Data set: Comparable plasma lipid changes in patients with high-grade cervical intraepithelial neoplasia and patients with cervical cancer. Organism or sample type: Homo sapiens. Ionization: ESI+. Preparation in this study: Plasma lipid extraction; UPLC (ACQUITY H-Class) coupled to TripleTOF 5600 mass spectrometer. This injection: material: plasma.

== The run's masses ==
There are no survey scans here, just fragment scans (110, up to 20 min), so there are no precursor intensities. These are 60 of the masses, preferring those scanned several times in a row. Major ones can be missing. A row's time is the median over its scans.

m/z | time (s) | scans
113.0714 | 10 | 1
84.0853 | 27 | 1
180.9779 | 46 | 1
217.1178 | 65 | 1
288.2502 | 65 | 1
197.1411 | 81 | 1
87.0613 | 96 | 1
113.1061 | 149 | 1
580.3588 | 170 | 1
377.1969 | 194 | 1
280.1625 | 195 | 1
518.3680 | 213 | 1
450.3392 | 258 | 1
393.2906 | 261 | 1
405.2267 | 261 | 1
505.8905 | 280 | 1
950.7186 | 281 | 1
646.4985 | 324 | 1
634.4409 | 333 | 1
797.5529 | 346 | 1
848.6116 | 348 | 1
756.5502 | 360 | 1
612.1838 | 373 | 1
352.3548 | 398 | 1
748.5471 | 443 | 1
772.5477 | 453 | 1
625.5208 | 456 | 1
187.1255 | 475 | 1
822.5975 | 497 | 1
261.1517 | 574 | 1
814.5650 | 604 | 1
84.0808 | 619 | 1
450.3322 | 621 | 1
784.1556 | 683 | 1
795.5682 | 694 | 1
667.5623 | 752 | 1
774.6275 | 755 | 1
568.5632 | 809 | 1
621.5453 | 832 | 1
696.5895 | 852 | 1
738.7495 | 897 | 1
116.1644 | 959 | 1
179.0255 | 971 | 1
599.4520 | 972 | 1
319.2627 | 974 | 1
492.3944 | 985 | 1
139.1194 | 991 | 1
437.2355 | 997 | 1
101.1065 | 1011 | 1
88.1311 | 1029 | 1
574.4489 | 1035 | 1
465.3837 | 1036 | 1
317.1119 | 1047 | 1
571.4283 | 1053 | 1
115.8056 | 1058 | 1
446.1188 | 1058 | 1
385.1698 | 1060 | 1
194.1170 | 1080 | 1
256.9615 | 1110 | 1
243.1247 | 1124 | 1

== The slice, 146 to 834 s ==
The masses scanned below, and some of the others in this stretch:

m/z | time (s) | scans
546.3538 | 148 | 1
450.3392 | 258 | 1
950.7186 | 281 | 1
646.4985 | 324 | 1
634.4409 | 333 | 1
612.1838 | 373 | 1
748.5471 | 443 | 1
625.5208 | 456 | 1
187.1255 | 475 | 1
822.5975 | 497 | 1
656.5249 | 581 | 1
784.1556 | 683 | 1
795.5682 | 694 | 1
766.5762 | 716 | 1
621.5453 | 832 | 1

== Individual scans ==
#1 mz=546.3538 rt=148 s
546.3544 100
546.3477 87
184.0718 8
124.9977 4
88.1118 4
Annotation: Ion C28H53NO7P+, likely [M+H]+ of C28H52NO7P; structure open. Estimated probability 0.79.
Assigned peaks: m/z 88.1118 C5H14N+ | m/z 184.0718 C5H15NO4P+ | m/z 546.3544 precursor

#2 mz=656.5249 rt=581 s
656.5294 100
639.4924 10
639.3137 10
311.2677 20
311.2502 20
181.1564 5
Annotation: Best ion formula, uncertain: C41H70NO5+. A better scan would help confirm this.

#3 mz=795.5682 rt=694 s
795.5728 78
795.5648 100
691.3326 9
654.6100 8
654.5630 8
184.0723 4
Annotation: Best ion formula, uncertain: C44H80N2O8P+.

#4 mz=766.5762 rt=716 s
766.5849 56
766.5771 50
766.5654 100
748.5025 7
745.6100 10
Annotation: Best ion formula, uncertain: C44H81NO7P+.

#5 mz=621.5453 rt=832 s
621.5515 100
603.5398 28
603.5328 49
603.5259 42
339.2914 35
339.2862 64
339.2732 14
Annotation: Ion C39H73O5+, likely [M+H]+ of C39H72O5; structure open. Estimated probability 0.76.
Assigned peaks: m/z 339.2862 C21H39O3+ | m/z 339.2914 C21H39O3+ | m/z 603.5328 C39H71O4+ (H2O lost) | m/z 603.5398 C39H71O4+ (H2O lost) | m/z 621.5515 precursor

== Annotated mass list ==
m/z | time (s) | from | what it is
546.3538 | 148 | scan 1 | probably C28H52NO7P [M+H]+
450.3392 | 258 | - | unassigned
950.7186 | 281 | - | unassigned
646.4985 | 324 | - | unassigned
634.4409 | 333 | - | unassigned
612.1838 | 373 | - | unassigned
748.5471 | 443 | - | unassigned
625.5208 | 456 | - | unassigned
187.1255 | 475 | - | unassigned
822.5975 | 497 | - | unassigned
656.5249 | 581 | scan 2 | tentatively C41H70NO5+
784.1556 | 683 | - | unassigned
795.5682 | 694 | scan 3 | tentatively C44H80N2O8P+
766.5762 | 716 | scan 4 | tentatively C44H81NO7P+
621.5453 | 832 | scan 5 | probably C39H72O5 [M+H]+